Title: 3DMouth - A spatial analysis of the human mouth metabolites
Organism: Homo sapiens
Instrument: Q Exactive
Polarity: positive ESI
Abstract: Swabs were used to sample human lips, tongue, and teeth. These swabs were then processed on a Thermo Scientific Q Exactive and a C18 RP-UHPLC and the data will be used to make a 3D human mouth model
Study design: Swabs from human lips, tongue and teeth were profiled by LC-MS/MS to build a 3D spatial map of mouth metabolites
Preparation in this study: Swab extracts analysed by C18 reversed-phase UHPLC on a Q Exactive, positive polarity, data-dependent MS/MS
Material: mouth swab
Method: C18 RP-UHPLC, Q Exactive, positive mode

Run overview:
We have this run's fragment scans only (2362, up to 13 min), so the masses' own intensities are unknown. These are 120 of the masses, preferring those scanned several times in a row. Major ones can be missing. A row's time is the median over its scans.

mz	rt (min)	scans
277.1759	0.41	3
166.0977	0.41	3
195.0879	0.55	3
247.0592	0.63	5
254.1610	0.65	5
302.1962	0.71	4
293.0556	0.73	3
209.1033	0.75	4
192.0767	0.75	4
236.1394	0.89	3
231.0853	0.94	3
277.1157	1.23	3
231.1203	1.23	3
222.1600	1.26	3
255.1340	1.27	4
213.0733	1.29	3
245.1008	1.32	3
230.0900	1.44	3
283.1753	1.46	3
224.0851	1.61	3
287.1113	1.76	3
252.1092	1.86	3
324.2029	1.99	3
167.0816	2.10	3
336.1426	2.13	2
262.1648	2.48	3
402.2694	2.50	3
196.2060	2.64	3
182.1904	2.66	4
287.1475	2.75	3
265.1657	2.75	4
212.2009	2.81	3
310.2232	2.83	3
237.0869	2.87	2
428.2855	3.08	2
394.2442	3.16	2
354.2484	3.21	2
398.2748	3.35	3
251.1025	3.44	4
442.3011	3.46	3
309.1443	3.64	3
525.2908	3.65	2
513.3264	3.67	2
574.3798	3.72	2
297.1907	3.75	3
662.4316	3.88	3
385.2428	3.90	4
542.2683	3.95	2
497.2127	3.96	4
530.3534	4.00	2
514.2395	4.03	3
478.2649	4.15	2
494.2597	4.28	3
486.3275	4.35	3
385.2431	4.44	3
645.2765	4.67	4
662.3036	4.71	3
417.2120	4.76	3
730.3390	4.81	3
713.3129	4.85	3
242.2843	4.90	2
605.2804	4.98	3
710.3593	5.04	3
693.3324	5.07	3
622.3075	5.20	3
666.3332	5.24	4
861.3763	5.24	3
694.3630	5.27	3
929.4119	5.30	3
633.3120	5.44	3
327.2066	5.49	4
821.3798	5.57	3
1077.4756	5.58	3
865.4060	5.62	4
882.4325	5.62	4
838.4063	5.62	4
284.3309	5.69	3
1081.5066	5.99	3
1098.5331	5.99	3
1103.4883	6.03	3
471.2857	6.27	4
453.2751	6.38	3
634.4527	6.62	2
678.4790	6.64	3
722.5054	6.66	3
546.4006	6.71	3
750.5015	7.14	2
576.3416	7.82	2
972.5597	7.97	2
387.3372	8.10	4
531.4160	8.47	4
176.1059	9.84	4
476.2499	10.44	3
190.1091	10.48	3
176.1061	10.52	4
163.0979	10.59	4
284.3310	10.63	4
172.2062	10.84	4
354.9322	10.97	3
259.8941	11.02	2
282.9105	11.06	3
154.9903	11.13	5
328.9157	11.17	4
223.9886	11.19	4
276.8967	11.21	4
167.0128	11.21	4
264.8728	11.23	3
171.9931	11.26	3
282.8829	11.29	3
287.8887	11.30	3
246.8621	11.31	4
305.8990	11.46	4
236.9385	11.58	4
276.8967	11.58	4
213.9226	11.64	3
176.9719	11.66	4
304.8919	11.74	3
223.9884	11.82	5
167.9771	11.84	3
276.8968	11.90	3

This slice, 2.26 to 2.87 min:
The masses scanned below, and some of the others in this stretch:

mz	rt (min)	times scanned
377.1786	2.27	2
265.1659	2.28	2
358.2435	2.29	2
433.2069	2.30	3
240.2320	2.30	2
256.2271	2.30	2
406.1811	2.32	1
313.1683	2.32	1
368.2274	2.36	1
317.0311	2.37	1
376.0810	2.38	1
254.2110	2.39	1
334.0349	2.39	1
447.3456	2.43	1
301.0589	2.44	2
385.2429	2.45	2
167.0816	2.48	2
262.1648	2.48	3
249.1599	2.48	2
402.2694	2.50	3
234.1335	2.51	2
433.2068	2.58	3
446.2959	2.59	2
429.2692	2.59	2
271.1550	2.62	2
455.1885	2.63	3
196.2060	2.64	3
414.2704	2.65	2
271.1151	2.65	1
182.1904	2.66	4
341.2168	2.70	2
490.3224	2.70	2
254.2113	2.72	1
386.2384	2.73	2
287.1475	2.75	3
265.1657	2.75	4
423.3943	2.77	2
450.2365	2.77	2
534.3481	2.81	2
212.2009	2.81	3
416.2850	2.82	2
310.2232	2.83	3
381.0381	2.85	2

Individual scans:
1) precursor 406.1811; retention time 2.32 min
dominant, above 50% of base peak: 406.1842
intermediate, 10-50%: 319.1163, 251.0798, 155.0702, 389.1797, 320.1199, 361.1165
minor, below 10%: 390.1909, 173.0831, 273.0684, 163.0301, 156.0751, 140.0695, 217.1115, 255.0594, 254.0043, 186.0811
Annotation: Candidate ion formulas, none certain: C14H29N3NaO9+ 0.23.

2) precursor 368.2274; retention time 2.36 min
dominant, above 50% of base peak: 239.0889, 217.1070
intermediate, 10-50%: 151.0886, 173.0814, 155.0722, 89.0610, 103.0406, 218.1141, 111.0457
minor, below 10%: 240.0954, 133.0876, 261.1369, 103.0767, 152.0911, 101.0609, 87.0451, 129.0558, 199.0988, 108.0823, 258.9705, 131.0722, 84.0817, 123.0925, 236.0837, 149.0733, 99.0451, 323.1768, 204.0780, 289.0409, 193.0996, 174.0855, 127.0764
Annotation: By mass alone: 111.0457 C6H7O2+, 103.0767 C5H11O2+, 89.0610 C4H9O2+.

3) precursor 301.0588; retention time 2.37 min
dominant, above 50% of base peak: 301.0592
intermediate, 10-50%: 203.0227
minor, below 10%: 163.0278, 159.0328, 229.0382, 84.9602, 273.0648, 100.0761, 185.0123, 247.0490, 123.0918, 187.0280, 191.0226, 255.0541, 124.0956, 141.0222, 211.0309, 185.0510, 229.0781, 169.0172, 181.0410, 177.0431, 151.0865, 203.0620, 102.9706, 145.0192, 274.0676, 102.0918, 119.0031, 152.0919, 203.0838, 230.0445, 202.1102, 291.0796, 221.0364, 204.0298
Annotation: Reads as metal adduct ion. Confidence 0.79.

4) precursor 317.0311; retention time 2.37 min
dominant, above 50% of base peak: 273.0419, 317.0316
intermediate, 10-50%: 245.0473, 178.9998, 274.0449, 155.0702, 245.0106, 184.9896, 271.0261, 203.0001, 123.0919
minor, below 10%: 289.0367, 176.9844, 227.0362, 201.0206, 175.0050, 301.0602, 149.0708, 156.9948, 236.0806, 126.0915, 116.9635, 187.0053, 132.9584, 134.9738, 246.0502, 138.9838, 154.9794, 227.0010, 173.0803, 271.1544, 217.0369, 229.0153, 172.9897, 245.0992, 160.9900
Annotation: Losses from the precursor: CO2 to 273.0419, CH2O2 to 271.0261, C5H8O4 to 184.9896.

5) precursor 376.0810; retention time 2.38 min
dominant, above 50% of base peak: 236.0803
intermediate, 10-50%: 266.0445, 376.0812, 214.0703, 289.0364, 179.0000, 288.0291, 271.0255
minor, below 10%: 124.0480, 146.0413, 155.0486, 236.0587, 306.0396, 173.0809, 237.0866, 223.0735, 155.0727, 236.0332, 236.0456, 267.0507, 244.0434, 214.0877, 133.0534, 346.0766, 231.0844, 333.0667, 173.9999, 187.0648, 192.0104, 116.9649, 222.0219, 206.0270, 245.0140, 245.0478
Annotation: Candidate ion formulas, none certain: C13H18N3O8S+ 0.17.

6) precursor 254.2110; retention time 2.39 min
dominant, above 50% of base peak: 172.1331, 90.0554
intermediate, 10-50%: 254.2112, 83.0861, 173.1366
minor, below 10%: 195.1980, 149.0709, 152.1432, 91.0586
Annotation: Best ion formula, uncertain: C15H28NO2+. Confidence 0.55.
Annotated peaks:
  83.0861 C6H11+
  90.0554 C3H8NO2+
  172.1331 C9H18NO2+ (C6H10 lost)
  254.2112 C15H28NO2+ (precursor)

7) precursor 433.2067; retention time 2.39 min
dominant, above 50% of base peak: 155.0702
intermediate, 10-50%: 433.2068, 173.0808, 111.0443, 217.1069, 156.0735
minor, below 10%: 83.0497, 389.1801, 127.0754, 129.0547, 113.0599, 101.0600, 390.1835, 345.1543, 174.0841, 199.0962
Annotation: [M+H]+ of C20H32O10; best candidate, uncertain: 1,4,7,14,17,20-hexaoxacyclohexacosane-8,13,21,26-tetrone, O=C1CCCCC(=O)OCCOCCOC(=O)CCCCC(=O)OCCOCCO1. Confidence 0.67.
Ranked candidates for C20H32O10 [M+H]+:
  1,4,7,14,17,20-hexaoxacyclohexacosane-8,13,21,26-tetrone, O=C1CCCCC(=O)OCCOCCOC(=O)CCCCC(=O)OCCOCCO1, p=0.67
  something else, p=0.33
Annotated peaks:
  83.0497 C5H7O+
  111.0443 C6H7O2+
  127.0754 C7H11O2+
  129.0547 C6H9O3+
  217.1069 C10H17O5+
  389.1801 C18H29O9+ (C2H4O lost)
  433.2068 C20H33O10+ (precursor)

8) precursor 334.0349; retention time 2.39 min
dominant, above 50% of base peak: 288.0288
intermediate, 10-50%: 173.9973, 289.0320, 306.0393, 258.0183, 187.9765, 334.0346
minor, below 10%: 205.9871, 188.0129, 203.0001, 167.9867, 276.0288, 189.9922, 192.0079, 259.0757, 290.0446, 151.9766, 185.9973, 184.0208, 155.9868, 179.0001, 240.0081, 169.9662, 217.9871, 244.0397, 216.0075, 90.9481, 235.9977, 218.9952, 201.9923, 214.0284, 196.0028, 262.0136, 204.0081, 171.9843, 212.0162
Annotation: Reads as iron adduct ion (FeC11H18O8+). Confidence 0.80.

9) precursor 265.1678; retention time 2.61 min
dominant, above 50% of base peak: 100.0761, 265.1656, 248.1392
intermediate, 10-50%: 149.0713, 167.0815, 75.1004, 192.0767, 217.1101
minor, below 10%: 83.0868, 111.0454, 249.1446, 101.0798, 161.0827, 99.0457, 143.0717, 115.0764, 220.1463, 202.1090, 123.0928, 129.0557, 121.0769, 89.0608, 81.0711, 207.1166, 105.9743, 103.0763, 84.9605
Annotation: Best ion formula, uncertain: C13H21N4O2+. A better scan would help confirm this. Confidence 0.70.
Annotated peaks:
  83.0868 C6H11+
  99.0457 C5H7O2+
  100.0761 C5H10NO+
  111.0454 C6H7O2+
  115.0764 C6H11O2+
  149.0713 C8H9N2O+
  161.0827 C8H9N4+
  167.0815 C8H11N2O2+ (C5H10N2 lost)
  192.0767 C9H10N3O2+ (C4H11N lost)
  217.1101 C11H13N4O+
  248.1392 C13H18N3O2+ (NH3 lost)
  265.1656 C13H21N4O2+ (precursor)

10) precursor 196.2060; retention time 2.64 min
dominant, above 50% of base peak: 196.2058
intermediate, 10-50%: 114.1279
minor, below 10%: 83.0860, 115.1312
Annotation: Likely N,N-Dicyclohexylmethylamine, CN(C1CCCCC1)C1CCCCC1 (C13H25N, [M+H]+). Confidence 0.88. Class: Organonitrogen compounds.
Ranked candidates for C13H25N [M+H]+:
  N,N-Dicyclohexylmethylamine, CN(C1CCCCC1)C1CCCCC1, p=0.88
  N-hept-6-enylcyclohexanamine, C=CCCCCCNC1CCCCC1, p=0.05
  something else, p=0.07
Annotated peaks:
  83.0860 C6H11+ (*C1CCCCC1)
  114.1279 C7H16N+ (*N(C)C1CCCCC1)
  196.2058 C13H26N+ (precursor)

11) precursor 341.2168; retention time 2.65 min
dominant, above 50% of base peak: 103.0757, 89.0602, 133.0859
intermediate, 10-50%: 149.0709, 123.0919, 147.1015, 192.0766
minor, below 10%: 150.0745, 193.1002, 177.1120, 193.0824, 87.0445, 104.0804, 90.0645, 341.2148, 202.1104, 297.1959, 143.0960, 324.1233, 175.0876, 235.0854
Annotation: C15H33O8+; most likely C15H32O8 as [M+H]+. No structure assigned. Confidence 1.00. Class: Organooxygen compounds.
Ranked candidates for C15H32O8 [M+H]+:
  COCCOCCOCCOCCOCCOCCOCCO, p=0.27
  something else, p=0.73
Annotated peaks:
  87.0445 C4H7O2+
  89.0602 C4H9O2+
  103.0757 C5H11O2+
  147.1015 C7H15O3+
  177.1120 C8H17O4+
  341.2148 C15H33O8+ (precursor)

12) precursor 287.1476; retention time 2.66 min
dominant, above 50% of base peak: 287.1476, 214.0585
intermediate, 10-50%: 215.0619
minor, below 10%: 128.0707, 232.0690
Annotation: Best ion formula, uncertain: C13H20N4NaO2+. This ion alone may not settle the call. Confidence 0.70.
Annotated peaks:
  214.0585 C9H9N3NaO2+ (C4H11N lost)
  287.1476 C13H20N4NaO2+ (precursor)

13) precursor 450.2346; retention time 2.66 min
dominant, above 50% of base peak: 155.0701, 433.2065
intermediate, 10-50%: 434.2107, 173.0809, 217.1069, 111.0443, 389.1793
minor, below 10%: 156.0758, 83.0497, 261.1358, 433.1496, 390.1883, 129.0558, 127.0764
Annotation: Likely 1,4,7,14,17,20-hexaoxacyclohexacosane-8,13,21,26-tetrone, O=C1CCCCC(=O)OCCOCCOC(=O)CCCCC(=O)OCCOCCO1 (C20H32O10, [M+NH4]+). Confidence 0.74.
Ranked candidates for C20H32O10 [M+NH4]+:
  1,4,7,14,17,20-hexaoxacyclohexacosane-8,13,21,26-tetrone, O=C1CCCCC(=O)OCCOCCOC(=O)CCCCC(=O)OCCOCCO1, p=0.74
  something else, p=0.26
Annotated peaks:
  83.0497 C5H7O+
  111.0443 C6H7O2+
  217.1069 C10H17O5+
  261.1358 C12H21O6+
  389.1793 C18H29O9+ (C2H7NO lost)
  433.2065 C20H33O10+ (NH3 lost)

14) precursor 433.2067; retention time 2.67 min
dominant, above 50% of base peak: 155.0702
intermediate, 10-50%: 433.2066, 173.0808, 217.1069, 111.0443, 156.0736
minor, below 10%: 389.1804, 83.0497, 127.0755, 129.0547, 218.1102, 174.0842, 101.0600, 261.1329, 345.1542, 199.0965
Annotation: [M+H]+ of C20H32O10; best candidate, uncertain: 1,4,7,14,17,20-hexaoxacyclohexacosane-8,13,21,26-tetrone, O=C1CCCCC(=O)OCCOCCOC(=O)CCCCC(=O)OCCOCCO1. Confidence 0.67.
Ranked candidates for C20H32O10 [M+H]+:
  1,4,7,14,17,20-hexaoxacyclohexacosane-8,13,21,26-tetrone, O=C1CCCCC(=O)OCCOCCOC(=O)CCCCC(=O)OCCOCCO1, p=0.67
  something else, p=0.33
Annotated peaks:
  83.0497 C5H7O+
  111.0443 C6H7O2+
  127.0755 C7H11O2+
  129.0547 C6H9O3+
  217.1069 C10H17O5+
  389.1804 C18H29O9+ (C2H4O lost)
  433.2066 C20H33O10+ (precursor)

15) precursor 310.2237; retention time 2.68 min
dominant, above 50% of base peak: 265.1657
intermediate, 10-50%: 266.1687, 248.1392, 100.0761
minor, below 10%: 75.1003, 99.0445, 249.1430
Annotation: Losses from the precursor: C2H7N to 265.1657. Candidate ion formulas, none certain: C14H32NO6+ 0.29.

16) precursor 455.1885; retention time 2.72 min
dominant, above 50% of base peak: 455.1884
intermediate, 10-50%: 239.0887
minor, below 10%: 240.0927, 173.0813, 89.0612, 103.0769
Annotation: Best ion formula, uncertain: C20H32NaO10+. This ion alone may not settle the call. Confidence 0.71.
Annotated peaks:
  89.0612 C4H9O2+
  103.0769 C5H11O2+
  239.0887 C10H16NaO5+
  455.1884 C20H32NaO10+ (precursor)

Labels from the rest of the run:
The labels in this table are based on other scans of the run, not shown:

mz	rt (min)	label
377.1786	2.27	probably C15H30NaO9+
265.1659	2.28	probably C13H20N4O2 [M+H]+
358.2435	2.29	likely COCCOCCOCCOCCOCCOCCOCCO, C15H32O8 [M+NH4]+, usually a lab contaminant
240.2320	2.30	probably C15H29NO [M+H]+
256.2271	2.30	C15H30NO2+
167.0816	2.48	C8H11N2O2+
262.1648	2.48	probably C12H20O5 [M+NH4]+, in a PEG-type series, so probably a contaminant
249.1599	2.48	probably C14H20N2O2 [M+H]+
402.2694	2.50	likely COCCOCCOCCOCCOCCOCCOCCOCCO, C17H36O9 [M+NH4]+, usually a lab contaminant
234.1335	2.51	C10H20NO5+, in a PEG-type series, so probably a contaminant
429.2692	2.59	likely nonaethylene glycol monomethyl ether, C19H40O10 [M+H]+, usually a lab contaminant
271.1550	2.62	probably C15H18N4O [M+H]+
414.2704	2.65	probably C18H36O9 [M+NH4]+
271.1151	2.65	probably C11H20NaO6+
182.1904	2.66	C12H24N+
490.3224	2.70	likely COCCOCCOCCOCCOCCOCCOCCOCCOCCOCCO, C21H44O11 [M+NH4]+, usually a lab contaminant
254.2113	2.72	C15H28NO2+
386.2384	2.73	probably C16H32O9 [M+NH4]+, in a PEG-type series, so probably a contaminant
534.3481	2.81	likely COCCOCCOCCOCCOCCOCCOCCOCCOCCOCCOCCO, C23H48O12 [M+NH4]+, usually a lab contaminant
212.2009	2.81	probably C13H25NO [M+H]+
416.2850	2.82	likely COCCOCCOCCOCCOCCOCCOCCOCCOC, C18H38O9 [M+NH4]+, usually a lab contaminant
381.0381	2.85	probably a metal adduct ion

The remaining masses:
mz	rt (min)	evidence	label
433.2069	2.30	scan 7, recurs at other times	tentatively 1,4,7,14,17,20-hexaoxacyclohexacosane-8,13,21,26-tetrone, C20H32O10 [M+H]+, usually a lab contaminant (perhaps background, or a peak's tail)
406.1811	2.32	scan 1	unassigned
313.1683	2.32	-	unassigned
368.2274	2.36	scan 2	unassigned
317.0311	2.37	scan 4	unassigned
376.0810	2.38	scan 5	unassigned
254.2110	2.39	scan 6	tentatively C15H28NO2+
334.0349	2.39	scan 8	probably an iron adduct ion
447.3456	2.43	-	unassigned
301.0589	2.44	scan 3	probably a metal adduct ion
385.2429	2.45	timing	probably [M+H]+ of the molecule that gives 402.2694 (likely COCCOCCOCCOCCOCCOCCOCCOCCO), usually a lab contaminant
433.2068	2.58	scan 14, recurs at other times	tentatively 1,4,7,14,17,20-hexaoxacyclohexacosane-8,13,21,26-tetrone, C20H32O10 [M+H]+, usually a lab contaminant (perhaps background, or a peak's tail)
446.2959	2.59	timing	probably [M+NH4]+ of the molecule that gives 429.2692 (likely nonaethylene glycol monomethyl ether), usually a lab contaminant
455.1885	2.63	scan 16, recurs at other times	tentatively C20H32NaO10+ (perhaps background, or a peak's tail)
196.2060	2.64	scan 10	likely N,N-Dicyclohexylmethylamine, C13H25N [M+H]+, usually a lab contaminant
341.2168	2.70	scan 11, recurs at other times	probably C15H32O8 [M+H]+ (perhaps background, or a peak's tail)
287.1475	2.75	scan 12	tentatively C13H20N4NaO2+
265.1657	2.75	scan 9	tentatively C13H21N4O2+
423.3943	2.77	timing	probably [2M+H]+ of the molecule that gives 212.2009 (C13H25NO)
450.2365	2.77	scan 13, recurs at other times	likely 1,4,7,14,17,20-hexaoxacyclohexacosane-8,13,21,26-tetrone, C20H32O10 [M+NH4]+, usually a lab contaminant (perhaps background, or a peak's tail)
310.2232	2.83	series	likely an ethoxylated polymer, in a series 44.026 Da apart in neutral mass

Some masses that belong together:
- At 2.50 min, 2 masses probably come from one molecule, likely COCCOCCOCCOCCOCCOCCOCCOCCO (C17H36O9), usually a lab contaminant: 402.2694 [M+NH4]+ and 385.2429 [M+H]+.
- At 2.59 min, 2 masses probably come from one molecule, likely nonaethylene glycol monomethyl ether (C19H40O10), usually a lab contaminant: 429.2692 [M+H]+ and 446.2959 [M+NH4]+.
- At 2.81 min, 2 masses probably come from one molecule, C13H25NO: 212.2009 [M+H]+ and 423.3943 [2M+H]+.